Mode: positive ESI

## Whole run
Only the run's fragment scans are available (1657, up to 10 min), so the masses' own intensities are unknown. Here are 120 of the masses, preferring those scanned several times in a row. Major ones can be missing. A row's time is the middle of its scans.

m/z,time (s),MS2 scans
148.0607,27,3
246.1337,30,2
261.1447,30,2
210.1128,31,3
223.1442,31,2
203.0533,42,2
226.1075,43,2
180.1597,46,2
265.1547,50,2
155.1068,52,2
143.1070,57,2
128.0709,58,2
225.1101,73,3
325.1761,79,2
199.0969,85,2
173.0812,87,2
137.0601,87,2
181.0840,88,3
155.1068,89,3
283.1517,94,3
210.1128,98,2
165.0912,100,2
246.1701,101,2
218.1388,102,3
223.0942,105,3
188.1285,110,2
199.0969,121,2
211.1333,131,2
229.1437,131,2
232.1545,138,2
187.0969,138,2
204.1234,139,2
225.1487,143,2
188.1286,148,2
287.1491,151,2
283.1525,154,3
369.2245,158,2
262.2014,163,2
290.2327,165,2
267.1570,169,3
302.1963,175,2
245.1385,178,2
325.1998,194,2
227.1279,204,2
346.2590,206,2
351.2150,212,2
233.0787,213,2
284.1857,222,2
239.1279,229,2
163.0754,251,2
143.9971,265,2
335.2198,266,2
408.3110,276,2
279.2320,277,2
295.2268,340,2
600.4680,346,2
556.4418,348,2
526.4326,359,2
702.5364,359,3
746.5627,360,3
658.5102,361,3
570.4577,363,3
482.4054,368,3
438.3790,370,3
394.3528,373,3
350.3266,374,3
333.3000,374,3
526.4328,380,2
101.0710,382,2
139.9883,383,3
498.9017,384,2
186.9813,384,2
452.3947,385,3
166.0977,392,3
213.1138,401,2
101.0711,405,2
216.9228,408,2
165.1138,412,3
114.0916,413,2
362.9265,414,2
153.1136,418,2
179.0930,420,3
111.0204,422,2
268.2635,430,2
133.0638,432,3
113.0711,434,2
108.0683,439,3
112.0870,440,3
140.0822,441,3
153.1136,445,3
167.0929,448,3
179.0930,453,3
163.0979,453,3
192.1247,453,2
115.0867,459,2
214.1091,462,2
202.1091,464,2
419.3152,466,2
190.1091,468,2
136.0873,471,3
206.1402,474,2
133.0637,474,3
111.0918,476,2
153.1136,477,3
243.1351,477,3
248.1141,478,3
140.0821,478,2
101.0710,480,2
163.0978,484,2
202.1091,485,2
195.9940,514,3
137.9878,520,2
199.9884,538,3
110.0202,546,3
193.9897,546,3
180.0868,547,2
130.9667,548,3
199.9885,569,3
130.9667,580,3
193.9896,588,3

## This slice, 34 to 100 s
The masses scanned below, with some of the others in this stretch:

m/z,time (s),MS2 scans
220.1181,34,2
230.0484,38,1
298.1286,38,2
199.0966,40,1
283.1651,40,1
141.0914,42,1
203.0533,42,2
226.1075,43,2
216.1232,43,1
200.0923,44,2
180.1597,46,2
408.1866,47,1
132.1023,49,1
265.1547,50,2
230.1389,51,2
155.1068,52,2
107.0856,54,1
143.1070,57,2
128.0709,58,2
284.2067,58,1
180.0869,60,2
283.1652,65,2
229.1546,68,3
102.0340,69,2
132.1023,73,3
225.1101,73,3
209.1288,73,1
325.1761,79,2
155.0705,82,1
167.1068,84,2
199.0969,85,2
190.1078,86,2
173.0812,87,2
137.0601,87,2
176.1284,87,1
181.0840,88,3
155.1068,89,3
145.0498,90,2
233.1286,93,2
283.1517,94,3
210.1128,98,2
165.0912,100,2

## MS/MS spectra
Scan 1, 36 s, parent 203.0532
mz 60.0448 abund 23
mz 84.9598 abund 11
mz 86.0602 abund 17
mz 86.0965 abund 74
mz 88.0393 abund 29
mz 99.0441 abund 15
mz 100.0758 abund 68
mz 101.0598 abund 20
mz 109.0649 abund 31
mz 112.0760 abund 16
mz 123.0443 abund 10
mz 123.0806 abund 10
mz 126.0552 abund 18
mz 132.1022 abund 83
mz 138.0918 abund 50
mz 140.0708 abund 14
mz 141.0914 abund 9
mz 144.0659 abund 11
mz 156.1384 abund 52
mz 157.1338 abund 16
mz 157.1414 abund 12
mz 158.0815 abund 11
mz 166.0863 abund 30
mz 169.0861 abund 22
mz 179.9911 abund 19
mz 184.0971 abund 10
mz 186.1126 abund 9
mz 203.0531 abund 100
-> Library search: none. No formula scored well. Low-mass fragments fit 126.0552 C6H8NO2+, 101.0598 C5H9O2+, 99.0441 C5H7O2+, 60.0448 C2H6NO+.

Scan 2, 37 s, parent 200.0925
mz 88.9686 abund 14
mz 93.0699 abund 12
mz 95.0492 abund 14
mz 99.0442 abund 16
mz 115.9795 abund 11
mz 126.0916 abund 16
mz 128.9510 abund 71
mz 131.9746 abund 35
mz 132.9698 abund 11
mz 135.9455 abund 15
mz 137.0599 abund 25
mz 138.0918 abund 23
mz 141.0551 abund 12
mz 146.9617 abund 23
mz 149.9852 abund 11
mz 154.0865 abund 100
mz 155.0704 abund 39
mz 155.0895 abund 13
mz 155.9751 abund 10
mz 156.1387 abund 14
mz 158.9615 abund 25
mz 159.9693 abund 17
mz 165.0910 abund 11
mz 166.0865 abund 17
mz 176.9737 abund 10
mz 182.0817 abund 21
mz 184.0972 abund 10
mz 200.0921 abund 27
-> Ion formula C9H14NO4+; adduct and structure open. This scan alone may not settle the call.

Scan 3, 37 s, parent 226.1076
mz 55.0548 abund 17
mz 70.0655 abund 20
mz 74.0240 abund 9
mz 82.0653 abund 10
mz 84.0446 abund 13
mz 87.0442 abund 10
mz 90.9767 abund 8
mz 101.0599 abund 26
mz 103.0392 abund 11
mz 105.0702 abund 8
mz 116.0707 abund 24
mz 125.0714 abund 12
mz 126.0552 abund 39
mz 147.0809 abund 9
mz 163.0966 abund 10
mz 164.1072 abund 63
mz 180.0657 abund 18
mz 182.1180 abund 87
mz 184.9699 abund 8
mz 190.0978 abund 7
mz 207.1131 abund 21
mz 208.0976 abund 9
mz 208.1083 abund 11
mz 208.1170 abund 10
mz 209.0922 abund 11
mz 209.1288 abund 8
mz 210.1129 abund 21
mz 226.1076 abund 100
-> Ion formula C11H16NO4+; adduct and structure open.
Peaks:
55.0548 C4H7+
70.0655 C4H8N+
74.0240 C2H4NO2+
82.0653 C5H8N+
84.0446 C4H6NO+
87.0442 C4H7O2+
101.0599 C5H9O2+
103.0392 C4H7O3+
105.0702 C8H9+
116.0707 C5H10NO2+
126.0552 C6H8NO2+
147.0809 C10H11O+
164.1072 C10H14NO+
180.0657 C9H10NO3+
182.1180 C10H16NO2+
208.0976 C11H14NO3+
226.1076 C11H16NO4+ precursor

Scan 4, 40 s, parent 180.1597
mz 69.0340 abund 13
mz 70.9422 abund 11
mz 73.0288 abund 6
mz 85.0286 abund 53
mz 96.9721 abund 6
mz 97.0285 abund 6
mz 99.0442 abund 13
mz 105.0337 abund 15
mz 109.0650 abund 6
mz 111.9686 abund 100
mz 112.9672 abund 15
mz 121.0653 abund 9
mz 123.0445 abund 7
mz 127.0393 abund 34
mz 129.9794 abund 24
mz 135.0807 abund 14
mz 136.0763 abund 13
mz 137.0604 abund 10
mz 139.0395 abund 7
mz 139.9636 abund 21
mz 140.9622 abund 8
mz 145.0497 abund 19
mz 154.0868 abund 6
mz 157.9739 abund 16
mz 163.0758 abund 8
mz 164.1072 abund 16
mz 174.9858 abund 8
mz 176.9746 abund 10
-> Likely inorganic or metal-containing ion. This scan alone may not settle the call.

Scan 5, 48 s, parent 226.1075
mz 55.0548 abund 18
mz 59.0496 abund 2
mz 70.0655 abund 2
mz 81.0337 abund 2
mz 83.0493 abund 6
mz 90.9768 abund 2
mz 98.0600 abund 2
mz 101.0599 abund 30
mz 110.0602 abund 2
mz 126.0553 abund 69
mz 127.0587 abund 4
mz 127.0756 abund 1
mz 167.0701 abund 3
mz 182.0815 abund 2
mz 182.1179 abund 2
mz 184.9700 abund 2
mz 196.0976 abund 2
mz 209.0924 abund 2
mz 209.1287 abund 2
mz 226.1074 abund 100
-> Best ion formula, uncertain: C11H16NO4+.
Possible structures for C11H15NO4 [M+H]+ (probability):
5-(3-hydroxy-2-methyl-4-oxo-1-pyridinyl)pentanoic acid, Cc1c(O)c(=O)ccn1CCCCC(=O)O 35%
other 65%
Peaks:
55.0548 C4H7+
83.0493 C5H7O+
101.0599 C5H9O2+
126.0553 C6H8NO2+
226.1074 C11H16NO4+ precursor

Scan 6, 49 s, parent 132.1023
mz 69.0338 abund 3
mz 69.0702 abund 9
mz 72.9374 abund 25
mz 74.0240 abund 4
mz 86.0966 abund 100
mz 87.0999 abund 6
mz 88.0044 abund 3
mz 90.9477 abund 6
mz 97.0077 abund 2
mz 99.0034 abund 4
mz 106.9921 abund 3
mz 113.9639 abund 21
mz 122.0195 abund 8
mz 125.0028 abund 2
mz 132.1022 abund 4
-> Likely formula C6H13NO2 ([M+H]+, ion C6H14NO2+). Likely class: Carboxylic acids and derivatives.
Possible structures for C6H13NO2 [M+H]+ (probability):
Leucine, CC(C)CC(N)C(=O)O 23%
Isoleucine, CCC(C)C(N)C(=O)O 12%
Norleucine, CCCCC(N)C(=O)O 5%
other 60%
Peaks:
69.0702 C5H9+
86.0966 C5H12N+
132.1022 C6H14NO2+ precursor

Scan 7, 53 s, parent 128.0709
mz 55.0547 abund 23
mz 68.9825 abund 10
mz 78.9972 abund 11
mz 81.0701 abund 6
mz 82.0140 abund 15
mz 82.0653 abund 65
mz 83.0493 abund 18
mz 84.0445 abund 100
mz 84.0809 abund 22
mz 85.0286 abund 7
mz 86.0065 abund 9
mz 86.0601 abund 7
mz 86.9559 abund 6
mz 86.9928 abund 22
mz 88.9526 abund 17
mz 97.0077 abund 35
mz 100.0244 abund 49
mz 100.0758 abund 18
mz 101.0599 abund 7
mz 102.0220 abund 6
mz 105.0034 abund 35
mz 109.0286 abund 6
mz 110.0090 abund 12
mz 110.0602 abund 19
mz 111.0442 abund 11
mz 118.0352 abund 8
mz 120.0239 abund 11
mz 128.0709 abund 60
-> Ion formula C6H10NO2+; adduct and structure open.
Peaks:
55.0547 C4H7+
82.0653 C5H8N+
83.0493 C5H7O+
84.0445 C4H6NO+
84.0809 C5H10N+
85.0286 C4H5O2+
86.0601 C4H8NO+
100.0758 C5H10NO+
101.0599 C5H9O2+
110.0602 C6H8NO+
111.0442 C6H7O2+
128.0709 C6H10NO2+ precursor

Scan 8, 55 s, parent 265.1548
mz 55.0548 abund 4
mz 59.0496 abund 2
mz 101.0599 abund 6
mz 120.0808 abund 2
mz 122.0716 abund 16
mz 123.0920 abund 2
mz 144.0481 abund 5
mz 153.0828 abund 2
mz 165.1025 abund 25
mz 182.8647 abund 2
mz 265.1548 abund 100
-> Ion formula C14H21N2O3+; adduct and structure open.
Peaks:
55.0548 C4H7+
59.0496 C3H7O+
101.0599 C5H9O2+
120.0808 C8H10N+
123.0920 C7H11N2+
165.1025 C9H13N2O+
265.1548 C14H21N2O3+ precursor

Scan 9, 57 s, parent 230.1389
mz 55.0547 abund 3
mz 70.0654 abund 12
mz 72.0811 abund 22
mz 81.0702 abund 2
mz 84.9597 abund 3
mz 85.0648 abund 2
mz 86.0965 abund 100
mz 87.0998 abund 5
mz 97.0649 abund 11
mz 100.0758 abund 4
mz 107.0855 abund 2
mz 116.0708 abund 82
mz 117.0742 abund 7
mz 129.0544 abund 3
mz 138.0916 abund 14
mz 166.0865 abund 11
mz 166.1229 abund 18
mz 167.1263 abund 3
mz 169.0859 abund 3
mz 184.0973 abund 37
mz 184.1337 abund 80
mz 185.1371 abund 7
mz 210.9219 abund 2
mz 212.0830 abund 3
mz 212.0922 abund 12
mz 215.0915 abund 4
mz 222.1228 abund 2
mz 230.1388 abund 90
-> Likely formula C11H19NO4 ([M+H]+, ion C11H20NO4+). Likely class: Carboxylic acids and derivatives.
Peaks:
70.0654 C4H8N+
72.0811 C4H10N+
86.0965 C5H12N+
97.0649 C6H9O+
100.0758 C5H10NO+
116.0708 C5H10NO2+
138.0916 C8H12NO+
166.0865 C9H12NO2+
166.1229 C10H16NO+
184.0973 C9H14NO3+
184.1337 C10H18NO2+
230.1388 C11H20NO4+ precursor

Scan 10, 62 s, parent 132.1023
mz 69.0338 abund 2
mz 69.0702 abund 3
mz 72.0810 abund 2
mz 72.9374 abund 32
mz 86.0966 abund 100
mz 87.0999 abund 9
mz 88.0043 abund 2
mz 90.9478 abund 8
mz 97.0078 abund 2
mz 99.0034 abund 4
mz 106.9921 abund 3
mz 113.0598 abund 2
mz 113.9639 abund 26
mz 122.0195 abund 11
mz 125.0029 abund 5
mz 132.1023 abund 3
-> Likely formula C6H13NO2 ([M+H]+, ion C6H14NO2+). Likely class: Carboxylic acids and derivatives.
Possible structures for C6H13NO2 [M+H]+ (probability):
Leucine, CC(C)CC(N)C(=O)O 23%
Isoleucine, CCC(C)C(N)C(=O)O 12%
Norleucine, CCCCC(N)C(=O)O 5%
other 60%
Peaks:
86.0966 C5H12N+
132.1023 C6H14NO2+ precursor

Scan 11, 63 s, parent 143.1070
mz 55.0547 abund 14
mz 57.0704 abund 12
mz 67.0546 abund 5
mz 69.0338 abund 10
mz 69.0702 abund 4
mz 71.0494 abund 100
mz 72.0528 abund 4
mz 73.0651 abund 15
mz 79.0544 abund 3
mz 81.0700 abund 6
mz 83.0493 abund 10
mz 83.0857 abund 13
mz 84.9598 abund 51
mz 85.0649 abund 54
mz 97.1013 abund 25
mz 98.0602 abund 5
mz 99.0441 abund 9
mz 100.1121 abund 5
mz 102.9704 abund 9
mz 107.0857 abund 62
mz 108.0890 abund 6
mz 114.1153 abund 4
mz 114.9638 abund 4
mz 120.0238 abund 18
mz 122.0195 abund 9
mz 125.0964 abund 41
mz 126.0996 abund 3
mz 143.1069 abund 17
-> Likely formula C8H14O2 ([M+H]+, ion C8H15O2+).
Peaks:
55.0547 C4H7+
57.0704 C4H9+
67.0546 C5H7+
69.0338 C4H5O+
69.0702 C5H9+
71.0494 C4H7O+
73.0651 C4H9O+
81.0700 C6H9+
83.0493 C5H7O+
83.0857 C6H11+
85.0649 C5H9O+
97.1013 C7H13+
99.0441 C5H7O2+
107.0857 C8H11+
125.0964 C8H13O+
143.1069 C8H15O2+ precursor

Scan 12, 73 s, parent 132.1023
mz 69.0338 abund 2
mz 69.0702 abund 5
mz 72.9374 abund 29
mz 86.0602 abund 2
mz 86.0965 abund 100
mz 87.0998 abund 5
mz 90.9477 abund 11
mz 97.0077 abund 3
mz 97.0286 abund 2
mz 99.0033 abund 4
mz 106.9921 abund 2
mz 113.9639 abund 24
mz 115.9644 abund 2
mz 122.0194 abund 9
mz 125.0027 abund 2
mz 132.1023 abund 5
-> Likely formula C6H13NO2 ([M+H]+, ion C6H14NO2+). Likely class: Carboxylic acids and derivatives.
Possible structures for C6H13NO2 [M+H]+ (probability):
Leucine, CC(C)CC(N)C(=O)O 23%
Isoleucine, CCC(C)C(N)C(=O)O 12%
Norleucine, CCCCC(N)C(=O)O 5%
other 60%
Peaks:
69.0702 C5H9+
86.0965 C5H12N+
132.1023 C6H14NO2+ precursor

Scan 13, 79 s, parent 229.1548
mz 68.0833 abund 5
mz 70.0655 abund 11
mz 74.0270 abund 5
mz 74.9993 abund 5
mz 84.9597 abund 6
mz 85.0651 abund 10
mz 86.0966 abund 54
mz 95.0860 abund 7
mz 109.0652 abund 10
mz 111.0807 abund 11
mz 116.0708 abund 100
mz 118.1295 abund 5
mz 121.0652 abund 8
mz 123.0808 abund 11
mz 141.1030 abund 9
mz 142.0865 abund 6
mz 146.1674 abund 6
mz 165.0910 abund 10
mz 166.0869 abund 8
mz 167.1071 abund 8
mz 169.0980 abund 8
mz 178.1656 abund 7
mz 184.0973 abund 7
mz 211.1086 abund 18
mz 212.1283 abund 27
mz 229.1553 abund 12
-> Likely formula C11H20N2O3 ([M+H]+, ion C11H21N2O3+). Likely class: Carboxylic acids and derivatives.
Possible structures for C11H20N2O3 [M+H]+ (probability):
H-Ile-Pro-OH, CCC(C)C(N)C(=O)N1CCCC1C(=O)O 16%
Leucylproline, CC(C)CC(N)C(=O)N1CCCC1C(=O)O 9%
other 75%
Peaks:
70.0655 C4H8N+
85.0651 C5H9O+
86.0966 C5H12N+
95.0860 C7H11+
109.0652 C7H9O+
111.0807 C7H11O+
116.0708 C5H10NO2+
121.0652 C8H9O+
123.0808 C8H11O+
141.1030 C7H13N2O+
142.0865 C7H12NO2+
165.0910 C10H13O2+
166.0869 C9H12NO2+
167.1071 C10H15O2+
169.0980 C8H13N2O2+
184.0973 C9H14NO3+
212.1283 C11H18NO3+
229.1553 C11H21N2O3+ precursor

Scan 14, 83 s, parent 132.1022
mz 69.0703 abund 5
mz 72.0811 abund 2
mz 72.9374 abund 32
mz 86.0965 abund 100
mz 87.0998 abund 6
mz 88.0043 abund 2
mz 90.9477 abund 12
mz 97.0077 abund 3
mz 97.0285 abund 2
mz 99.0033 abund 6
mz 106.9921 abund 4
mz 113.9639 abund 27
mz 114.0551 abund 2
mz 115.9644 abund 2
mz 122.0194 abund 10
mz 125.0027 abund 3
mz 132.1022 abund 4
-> Likely formula C6H13NO2 ([M+H]+, ion C6H14NO2+). Likely class: Carboxylic acids and derivatives.
Possible structures for C6H13NO2 [M+H]+ (probability):
Leucine, CC(C)CC(N)C(=O)O 23%
Isoleucine, CCC(C)C(N)C(=O)O 12%
Norleucine, CCCCC(N)C(=O)O 5%
other 60%
Peaks:
69.0703 C5H9+
86.0965 C5H12N+
132.1022 C6H14NO2+ precursor

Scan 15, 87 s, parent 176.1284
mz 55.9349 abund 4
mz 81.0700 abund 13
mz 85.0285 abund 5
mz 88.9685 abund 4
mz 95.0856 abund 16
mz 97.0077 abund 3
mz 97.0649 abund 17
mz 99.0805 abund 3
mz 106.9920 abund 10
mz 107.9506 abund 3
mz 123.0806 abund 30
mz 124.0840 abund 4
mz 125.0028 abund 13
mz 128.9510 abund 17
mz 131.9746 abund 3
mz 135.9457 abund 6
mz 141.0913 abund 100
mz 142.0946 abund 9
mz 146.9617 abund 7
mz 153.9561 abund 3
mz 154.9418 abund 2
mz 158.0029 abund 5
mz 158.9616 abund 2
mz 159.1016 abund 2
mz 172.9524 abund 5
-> Likely formula C8H14O3 ([M+NH4]+, ion C8H18NO3+).
Possible structures for C8H14O3 [M+NH4]+ (probability):
5-ethyl-5-[(1R)-1-hydroxyethyl]oxolan-2-one, CCC1(C(C)O)CCC(=O)O1 5%
4-ethyl-5-oxohexanoic acid, CCC(CCC(=O)O)C(C)=O 5%
6-(1-hydroxyethyl)-5-methyloxan-2-one, CC(O)C1OC(=O)CCC1C 4%
other 86%
Peaks:
81.0700 C6H9+
85.0285 C4H5O2+
95.0856 C7H11+
97.0649 C6H9O+
123.0806 C8H11O+
141.0913 C8H13O2+

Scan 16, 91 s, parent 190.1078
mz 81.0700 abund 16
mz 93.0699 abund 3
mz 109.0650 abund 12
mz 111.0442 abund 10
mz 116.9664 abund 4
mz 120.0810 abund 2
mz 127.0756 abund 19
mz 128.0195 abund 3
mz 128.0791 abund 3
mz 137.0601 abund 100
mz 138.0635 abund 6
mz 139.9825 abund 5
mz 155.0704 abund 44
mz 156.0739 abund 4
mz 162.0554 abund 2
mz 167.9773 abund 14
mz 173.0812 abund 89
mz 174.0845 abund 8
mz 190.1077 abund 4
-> Likely formula C8H12O4 ([M+NH4]+, ion C8H16NO4+).
Peaks:
81.0700 C6H9+
109.0650 C7H9O+
111.0442 C6H7O2+
127.0756 C7H11O2+
137.0601 C8H9O2+
155.0704 C8H11O3+
173.0812 C8H13O4+
190.1077 C8H16NO4+ precursor

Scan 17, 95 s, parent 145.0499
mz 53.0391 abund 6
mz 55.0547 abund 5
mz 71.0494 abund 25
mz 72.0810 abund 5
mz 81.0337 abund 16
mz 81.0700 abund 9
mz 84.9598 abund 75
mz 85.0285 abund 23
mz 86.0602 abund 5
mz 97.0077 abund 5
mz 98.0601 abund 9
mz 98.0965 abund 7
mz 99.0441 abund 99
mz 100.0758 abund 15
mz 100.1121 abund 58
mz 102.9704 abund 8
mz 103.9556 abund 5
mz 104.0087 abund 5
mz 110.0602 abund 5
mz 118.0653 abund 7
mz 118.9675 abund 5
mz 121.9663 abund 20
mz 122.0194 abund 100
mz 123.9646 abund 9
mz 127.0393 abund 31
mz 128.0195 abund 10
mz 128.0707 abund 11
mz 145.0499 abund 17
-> Best ion formula, uncertain: C6H9O4+. Much of the strong signal is not assigned to this ion.

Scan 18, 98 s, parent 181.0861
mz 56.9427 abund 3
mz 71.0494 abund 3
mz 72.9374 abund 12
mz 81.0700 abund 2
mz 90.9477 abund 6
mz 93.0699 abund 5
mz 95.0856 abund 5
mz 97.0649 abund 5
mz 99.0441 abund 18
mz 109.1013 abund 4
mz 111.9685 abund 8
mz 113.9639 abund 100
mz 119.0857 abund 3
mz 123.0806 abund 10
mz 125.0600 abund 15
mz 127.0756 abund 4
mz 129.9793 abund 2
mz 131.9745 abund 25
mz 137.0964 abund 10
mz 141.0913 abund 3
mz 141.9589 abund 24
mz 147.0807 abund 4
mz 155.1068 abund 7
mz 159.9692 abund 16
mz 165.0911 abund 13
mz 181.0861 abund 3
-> Comes out with scan 15, and together they fit one molecule, C8H14O3, as [M+NH4]+ there and [M+Na]+ here. Going by this scan only: Ion formula C10H13O3+; adduct and structure open. Much of the strong signal is not assigned to this ion.

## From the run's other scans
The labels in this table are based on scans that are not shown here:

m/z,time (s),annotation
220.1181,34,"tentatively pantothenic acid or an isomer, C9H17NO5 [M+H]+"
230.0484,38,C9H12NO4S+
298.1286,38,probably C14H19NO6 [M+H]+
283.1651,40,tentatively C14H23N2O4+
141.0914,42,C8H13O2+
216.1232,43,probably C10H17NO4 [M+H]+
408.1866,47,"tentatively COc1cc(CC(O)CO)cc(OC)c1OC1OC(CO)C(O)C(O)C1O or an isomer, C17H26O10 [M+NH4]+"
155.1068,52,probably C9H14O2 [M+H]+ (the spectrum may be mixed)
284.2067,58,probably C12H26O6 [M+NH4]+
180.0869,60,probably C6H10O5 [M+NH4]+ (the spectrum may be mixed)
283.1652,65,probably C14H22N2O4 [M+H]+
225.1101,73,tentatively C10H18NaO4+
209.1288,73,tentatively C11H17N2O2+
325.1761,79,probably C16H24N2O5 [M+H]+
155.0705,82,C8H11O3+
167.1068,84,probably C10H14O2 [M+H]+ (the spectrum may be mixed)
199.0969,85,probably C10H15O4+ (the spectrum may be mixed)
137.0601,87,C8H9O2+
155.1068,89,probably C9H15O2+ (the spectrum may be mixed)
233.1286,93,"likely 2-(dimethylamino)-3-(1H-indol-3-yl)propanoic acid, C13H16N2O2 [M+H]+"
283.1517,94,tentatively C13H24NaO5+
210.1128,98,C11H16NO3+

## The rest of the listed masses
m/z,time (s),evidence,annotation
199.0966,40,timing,probably [M+H-NH3]+ of the molecule that gives 216.1232 (C10H17NO4)
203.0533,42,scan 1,unknown
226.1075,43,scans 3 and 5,C11H16NO4+
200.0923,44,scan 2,probably C9H14NO4+
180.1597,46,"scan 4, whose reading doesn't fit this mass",unknown
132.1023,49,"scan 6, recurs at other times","probably C6H13NO2 [M+H]+ (perhaps background, or a peak's tail)"
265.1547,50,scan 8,C14H21N2O3+
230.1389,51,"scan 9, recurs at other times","probably C11H19NO4 [M+H]+ (perhaps background, or a peak's tail)"
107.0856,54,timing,probably [M+H-2H2O]+ of the molecule that gives 143.1070 (C8H14O2)
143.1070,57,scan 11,probably C8H14O2 [M+H]+
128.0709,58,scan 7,C6H10NO2+
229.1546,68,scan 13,probably C11H20N2O3 [M+H]+
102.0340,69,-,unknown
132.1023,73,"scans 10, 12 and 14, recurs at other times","probably C6H13NO2 [M+H]+ (perhaps background, or a peak's tail)"
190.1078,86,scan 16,probably C8H12O4 [M+NH4]+
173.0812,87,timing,probably [M+H]+ of the molecule that gives 190.1078 (C8H12O4)
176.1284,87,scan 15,probably C8H14O3 [M+NH4]+
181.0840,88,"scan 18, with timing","probably C10H13O3+ (the spectrum may be mixed), though it may just be [M+Na]+ of the molecule that gives 176.1284 (C8H14O3)"
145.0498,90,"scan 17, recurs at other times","tentatively C6H9O4+ (the spectrum may be mixed) (perhaps background, or a peak's tail)"
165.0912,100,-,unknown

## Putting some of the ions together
- At 43 s, 2 masses probably come from one molecule, C10H17NO4: 216.1232 [M+H]+ and 199.0966 [M+H-NH3]+.
- At 57 s, 2 masses probably come from one molecule, C8H14O2: 143.1070 [M+H]+ and 107.0856 [M+H-2H2O]+.
- At 86 s, 2 masses probably come from one molecule, C8H12O4: 190.1078 [M+NH4]+ and 173.0812 [M+H]+.